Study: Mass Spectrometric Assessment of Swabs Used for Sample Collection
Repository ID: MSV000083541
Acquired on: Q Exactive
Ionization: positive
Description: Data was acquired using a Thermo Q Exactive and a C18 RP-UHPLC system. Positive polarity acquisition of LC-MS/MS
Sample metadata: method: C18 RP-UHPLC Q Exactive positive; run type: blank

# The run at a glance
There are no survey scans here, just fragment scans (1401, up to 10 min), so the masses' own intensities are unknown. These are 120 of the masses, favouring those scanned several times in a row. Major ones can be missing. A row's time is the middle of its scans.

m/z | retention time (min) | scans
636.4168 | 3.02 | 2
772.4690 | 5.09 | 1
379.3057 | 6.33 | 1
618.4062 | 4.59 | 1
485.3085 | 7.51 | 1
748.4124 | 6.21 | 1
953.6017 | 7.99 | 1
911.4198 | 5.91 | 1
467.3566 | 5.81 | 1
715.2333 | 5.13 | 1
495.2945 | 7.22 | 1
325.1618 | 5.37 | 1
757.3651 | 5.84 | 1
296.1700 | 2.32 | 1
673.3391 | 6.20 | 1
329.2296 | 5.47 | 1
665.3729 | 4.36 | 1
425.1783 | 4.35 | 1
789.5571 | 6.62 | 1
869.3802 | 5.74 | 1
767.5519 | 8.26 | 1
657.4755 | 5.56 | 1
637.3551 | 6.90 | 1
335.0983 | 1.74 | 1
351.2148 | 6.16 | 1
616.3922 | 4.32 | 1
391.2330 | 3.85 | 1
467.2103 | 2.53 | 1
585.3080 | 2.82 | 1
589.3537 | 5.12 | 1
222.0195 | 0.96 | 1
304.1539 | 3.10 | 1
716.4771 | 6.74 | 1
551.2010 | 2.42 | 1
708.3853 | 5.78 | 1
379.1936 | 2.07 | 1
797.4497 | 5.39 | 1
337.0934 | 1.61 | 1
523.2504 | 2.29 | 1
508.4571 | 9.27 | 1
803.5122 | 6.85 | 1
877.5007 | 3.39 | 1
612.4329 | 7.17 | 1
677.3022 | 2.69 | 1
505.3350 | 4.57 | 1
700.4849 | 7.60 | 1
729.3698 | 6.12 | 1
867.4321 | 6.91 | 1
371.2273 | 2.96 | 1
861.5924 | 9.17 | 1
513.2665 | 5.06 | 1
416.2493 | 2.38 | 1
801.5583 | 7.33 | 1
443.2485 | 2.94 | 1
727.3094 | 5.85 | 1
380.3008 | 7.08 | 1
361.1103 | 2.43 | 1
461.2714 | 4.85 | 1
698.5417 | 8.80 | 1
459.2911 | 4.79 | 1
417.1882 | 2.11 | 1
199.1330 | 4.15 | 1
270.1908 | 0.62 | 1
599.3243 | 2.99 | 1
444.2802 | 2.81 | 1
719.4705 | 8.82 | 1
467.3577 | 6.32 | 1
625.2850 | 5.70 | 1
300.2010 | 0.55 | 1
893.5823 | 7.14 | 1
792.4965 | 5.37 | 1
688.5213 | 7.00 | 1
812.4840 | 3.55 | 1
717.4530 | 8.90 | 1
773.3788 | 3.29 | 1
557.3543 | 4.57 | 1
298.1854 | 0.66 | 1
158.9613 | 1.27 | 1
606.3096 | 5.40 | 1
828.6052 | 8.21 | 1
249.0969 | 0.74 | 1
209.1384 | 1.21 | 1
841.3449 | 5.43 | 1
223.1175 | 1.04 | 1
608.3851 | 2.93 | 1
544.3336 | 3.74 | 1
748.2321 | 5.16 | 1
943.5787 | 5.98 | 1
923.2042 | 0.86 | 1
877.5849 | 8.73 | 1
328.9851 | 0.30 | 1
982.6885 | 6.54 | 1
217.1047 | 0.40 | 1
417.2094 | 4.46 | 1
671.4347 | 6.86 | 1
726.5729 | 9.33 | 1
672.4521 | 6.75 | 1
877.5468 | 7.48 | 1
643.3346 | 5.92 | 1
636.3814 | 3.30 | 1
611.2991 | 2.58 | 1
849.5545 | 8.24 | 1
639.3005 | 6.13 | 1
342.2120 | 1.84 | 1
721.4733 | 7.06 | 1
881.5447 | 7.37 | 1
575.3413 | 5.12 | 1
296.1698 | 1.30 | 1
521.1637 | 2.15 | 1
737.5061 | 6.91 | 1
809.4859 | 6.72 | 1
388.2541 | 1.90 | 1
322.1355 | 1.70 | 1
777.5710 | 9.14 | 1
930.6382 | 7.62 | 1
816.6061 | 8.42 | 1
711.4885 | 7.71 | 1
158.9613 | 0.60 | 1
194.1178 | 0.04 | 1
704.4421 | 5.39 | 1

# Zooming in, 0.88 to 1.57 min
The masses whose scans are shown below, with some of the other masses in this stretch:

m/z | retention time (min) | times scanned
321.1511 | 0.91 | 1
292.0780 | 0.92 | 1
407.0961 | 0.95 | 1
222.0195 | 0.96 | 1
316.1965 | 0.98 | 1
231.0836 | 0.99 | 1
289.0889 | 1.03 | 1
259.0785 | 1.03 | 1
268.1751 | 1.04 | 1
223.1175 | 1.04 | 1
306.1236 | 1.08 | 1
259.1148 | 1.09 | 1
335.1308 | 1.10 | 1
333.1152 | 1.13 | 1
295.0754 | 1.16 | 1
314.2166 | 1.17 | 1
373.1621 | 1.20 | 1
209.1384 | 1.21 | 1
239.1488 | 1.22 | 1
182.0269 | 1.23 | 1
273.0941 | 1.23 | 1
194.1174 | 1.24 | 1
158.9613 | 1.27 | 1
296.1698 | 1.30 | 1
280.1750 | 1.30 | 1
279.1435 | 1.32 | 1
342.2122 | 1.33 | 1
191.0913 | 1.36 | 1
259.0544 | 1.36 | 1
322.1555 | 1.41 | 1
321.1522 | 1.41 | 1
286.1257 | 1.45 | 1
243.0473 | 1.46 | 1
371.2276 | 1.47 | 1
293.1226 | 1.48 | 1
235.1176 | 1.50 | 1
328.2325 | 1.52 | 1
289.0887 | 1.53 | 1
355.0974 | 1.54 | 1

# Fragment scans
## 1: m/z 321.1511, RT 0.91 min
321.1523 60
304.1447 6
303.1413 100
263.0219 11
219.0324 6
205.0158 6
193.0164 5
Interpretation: Mass differences fit H2O to 303.1413. Best ion formula, uncertain: C12H26NaO8+. This scan alone may not settle the call. (p = 0.64)

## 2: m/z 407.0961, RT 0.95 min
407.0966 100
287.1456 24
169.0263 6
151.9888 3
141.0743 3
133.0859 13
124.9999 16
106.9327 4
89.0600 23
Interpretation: Low-mass fragments fit 89.0600 C4H9O2+. No confident formula. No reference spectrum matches.

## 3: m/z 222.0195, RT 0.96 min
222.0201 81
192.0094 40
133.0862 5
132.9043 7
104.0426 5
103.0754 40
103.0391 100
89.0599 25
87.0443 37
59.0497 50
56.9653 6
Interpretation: Mass differences fit CH2O to 192.0094. Low-mass fragments fit 103.0391 C4H7O3+, 87.0443 C4H7O2+, 59.0497 C3H7O+. Ranked ion formulas (unconfirmed): C5H13KNO4S+ 0.22; C8H9NNaO3S+ 0.09. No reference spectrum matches.

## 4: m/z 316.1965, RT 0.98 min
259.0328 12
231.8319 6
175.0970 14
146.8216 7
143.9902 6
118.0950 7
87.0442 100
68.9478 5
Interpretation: Best ion formula, uncertain: C12H30NO8+. This ion alone may not settle the call. (p = 0.82)

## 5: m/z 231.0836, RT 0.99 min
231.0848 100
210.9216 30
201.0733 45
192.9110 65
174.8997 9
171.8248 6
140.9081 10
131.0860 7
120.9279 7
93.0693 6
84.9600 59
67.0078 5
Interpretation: Mass differences fit CH2O to 201.0733. Low-mass fragments fit 131.0860 C10H11+. No confident formula. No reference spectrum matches.

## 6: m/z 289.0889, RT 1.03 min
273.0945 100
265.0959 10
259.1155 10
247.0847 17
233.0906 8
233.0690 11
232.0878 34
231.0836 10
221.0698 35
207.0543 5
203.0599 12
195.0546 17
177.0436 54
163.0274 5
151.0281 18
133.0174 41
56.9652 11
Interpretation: Reads as calcium adduct ion (CaC10H21N2O3S+). (p = 0.66)

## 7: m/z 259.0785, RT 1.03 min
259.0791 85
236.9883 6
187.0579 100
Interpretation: Ranked ion formulas (unconfirmed): C15H15O2S+ 0.62; C9H16NaO7+ 0.12. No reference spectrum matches.

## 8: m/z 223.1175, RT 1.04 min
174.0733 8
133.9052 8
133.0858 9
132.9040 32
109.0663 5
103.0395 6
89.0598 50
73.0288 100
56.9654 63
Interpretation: Fragment formulas: 103.0395 C4H7O3+, 89.0598 C4H9O2+, 73.0288 C3H5O2+. [M+H]+ of C9H18O6; best candidate, uncertain: 2-[2-[2-(2-hydroxyethoxy)ethoxy]ethoxy]ethyl formate, O=COCCOCCOCCOCCO. (p = 0.60).
Possible structures for C9H18O6 [M+H]+ (probability): 2-[2-[2-(2-hydroxyethoxy)ethoxy]ethoxy]ethyl formate, O=COCCOCCOCCOCCO (60%); other (40%)

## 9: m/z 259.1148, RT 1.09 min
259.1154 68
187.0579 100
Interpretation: Best ion formula, uncertain: C10H20NaO6+. This ion alone may not settle the call. (p = 0.60)

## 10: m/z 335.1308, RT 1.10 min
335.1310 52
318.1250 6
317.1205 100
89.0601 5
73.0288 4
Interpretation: Mass differences fit H2O to 317.1205. Ranked ion formulas (unconfirmed): C18H23O4S+ 0.85. The first would be C18H22O4S as [M+H]+. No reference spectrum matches.

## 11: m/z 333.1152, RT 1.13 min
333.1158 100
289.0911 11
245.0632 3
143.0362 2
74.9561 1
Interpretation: Best ion formula, uncertain: C12H22NaO9+. This scan alone may not settle the call.

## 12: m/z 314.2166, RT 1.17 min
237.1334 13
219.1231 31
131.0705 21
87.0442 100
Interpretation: Best ion formula, uncertain: C13H32NO7+. This spectrum alone may not be enough to confirm it. (p = 0.52).
Possible structures for C13H28O7 [M+NH4]+ (probability): hexaethylene glycol monomethyl ether, COCCOCCOCCOCCOCCOCCO (15%); OCCCOCCOCCOCCOCCOCCO (3%); other (82%)

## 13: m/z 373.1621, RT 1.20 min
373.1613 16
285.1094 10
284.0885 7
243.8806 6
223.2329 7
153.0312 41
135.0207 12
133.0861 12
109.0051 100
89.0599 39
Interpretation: Low-mass fragments fit 89.0599 C4H9O2+. Ranked ion formulas (unconfirmed): C14H30O9P+ 0.43; C19H26NaO6+ 0.23. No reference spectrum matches.

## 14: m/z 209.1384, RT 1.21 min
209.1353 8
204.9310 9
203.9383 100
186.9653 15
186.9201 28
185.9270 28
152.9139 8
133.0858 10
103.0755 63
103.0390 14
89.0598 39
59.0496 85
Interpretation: Fragments: 103.0755 C5H11O2+, 59.0496 C3H7O+. The ion is C9H21O5+. (p = 1.00) Class: Organooxygen compounds.

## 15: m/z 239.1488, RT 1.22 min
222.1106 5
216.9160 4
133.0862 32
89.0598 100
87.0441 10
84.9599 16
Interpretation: Fragment formulas: 89.0598 C4H9O2+, 87.0441 C4H7O2+. Likely pentaethylene glycol, OCCOCCOCCOCCOCCO (C10H22O6, [M+H]+). (p = 0.72). Class: Organooxygen compounds.
Possible structures for C10H22O6 [M+H]+ (probability): pentaethylene glycol, OCCOCCOCCOCCOCCO (72%); other (28%)

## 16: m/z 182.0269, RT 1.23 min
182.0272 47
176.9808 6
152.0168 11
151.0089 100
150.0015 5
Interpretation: Assigned product ions: 152.0168 C7H6NOS+, 150.0015 C7H4NOS+. The ion is C8H8NO2S+. (p = 0.96)

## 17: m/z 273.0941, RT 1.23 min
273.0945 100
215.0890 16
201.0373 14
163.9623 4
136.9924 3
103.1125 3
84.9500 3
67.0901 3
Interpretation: Best ion formula, uncertain: C10H18NaO7+. This scan alone may not settle the call. (p = 0.71)

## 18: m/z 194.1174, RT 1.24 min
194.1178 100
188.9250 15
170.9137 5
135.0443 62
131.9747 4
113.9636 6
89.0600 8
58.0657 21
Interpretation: Mass differences fit C3H9N to 135.0443. Assigned product ions: 135.0443 C8H7O2+, 58.0657 C3H8N+. Likely formula C11H16NO2 ([M]+, ion C11H16NO2+). (p = 0.83).
Possible structures for C11H16NO2 [M]+ (probability): (4-carboxyphenyl)methyl-trimethylazanium, C[N+](C)(C)Cc1ccc(C(=O)O)cc1 (50%); (3-carboxyphenyl)methyl-trimethylazanium, C[N+](C)(C)Cc1cccc(C(=O)O)c1 (3%); other (47%)

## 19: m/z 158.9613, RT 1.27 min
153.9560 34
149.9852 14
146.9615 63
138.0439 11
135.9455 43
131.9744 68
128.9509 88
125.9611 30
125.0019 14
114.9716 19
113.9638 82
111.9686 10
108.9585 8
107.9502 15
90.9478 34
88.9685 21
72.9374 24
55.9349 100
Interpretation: Reads as salt cluster ion. (p = 0.80)

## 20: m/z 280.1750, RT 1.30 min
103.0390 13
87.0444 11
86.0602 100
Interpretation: Peaks explained: 103.0390 C4H7O3+, 87.0444 C4H7O2+, 86.0602 C4H8NO+. Best ion formula, uncertain: C12H26NO6+. (p = 0.52).
Possible structures for C12H25NO6 [M+H]+ (probability): NCCCC(=O)OCCOCCOCCOCCO (18%); 4-[2-[2-[2-(2-hydroxyethoxy)ethoxy]ethoxy]ethoxy]butanamide, NC(=O)CCCOCCOCCOCCOCCO (4%); CNC(=O)CCOCCOCCOCC(O)COC (3%); other (75%)

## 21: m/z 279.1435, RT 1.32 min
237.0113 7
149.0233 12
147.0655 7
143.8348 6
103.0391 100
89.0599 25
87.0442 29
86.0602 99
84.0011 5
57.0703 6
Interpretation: Fragment formulas: 149.0233 C8H5O3+, 147.0655 C6H11O4+, 103.0391 C4H7O3+, 89.0599 C4H9O2+, 87.0442 C4H7O2+, 57.0703 C4H9+. Best ion formula, uncertain: C12H23O7+. (p = 0.50).
Possible structures for C12H22O7 [M+H]+ (probability): 1,4,7,10,13,16-hexaoxacyclooctadecan-2-one, O=C1COCCOCCOCCOCCOCCO1 (43%); other (57%)

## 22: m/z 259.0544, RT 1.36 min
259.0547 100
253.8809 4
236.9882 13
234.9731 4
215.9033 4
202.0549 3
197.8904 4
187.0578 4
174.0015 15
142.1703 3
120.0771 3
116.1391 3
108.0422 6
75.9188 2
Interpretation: Reads as inorganic or metal-containing ion. (p = 0.80)

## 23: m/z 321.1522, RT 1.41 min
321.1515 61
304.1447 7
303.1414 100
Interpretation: Mass differences fit H2O to 303.1414. Best ion formula, uncertain: C12H26NaO8+. This scan alone may not settle the call. (p = 0.83)

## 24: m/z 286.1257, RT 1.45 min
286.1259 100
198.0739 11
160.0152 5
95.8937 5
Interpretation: The ion is C11H21NNaO6+. This scan alone may not settle the call. (p = 0.90)

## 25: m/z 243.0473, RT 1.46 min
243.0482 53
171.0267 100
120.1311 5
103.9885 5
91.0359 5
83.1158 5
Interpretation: Ranked ion formulas (unconfirmed): C14H11O2S+ 0.22; C8H12NaO7+ 0.09. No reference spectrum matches.

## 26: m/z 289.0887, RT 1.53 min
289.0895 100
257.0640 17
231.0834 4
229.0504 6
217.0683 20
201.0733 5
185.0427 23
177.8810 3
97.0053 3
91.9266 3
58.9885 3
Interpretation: Mass differences fit CH4O to 257.0640. Ranked ion formulas (unconfirmed): C16H17O3S+ 0.37; C10H18NaO8+ 0.23. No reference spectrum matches.

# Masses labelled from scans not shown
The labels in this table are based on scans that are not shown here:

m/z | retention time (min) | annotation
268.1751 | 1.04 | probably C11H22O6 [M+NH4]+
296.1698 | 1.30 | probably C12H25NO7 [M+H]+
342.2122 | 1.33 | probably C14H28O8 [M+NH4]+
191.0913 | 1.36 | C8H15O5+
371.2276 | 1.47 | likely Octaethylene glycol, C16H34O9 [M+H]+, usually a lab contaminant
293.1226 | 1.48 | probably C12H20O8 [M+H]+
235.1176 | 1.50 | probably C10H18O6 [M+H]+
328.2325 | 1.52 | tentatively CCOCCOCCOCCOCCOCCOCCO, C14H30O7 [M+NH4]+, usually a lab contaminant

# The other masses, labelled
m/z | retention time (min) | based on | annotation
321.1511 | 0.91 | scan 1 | tentatively C12H26NaO8+
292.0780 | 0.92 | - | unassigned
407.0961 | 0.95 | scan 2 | unassigned
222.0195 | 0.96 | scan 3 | unassigned
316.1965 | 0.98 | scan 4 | tentatively C12H30NO8+
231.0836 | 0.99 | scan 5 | unassigned
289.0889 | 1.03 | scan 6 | probably a calcium adduct ion
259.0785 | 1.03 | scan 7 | unassigned
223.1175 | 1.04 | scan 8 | tentatively 2-[2-[2-(2-hydroxyethoxy)ethoxy]ethoxy]ethyl formate, C9H18O6 [M+H]+, usually a lab contaminant
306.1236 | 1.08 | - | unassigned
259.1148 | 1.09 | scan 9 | tentatively C10H20NaO6+
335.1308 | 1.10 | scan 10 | unassigned
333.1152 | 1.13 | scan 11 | tentatively C12H22NaO9+
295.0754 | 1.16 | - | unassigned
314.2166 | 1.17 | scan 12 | tentatively C13H32NO7+
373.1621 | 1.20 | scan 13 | unassigned
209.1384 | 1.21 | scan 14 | C9H21O5+
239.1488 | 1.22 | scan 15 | likely pentaethylene glycol, C10H22O6 [M+H]+, usually a lab contaminant
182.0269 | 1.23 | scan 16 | C8H8NO2S+
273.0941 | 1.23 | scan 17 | tentatively C10H18NaO7+
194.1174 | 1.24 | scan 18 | probably C11H16NO2 [M]+
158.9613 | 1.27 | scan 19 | probably a salt cluster ion
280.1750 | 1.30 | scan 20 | tentatively C12H26NO6+
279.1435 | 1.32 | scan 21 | tentatively C12H23O7+
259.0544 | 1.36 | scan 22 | probably an inorganic or metal-containing ion
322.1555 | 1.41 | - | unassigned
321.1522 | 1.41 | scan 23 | tentatively C12H26NaO8+
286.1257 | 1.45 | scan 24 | probably C11H21NNaO6+
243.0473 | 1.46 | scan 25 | unassigned
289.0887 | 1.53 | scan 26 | unassigned
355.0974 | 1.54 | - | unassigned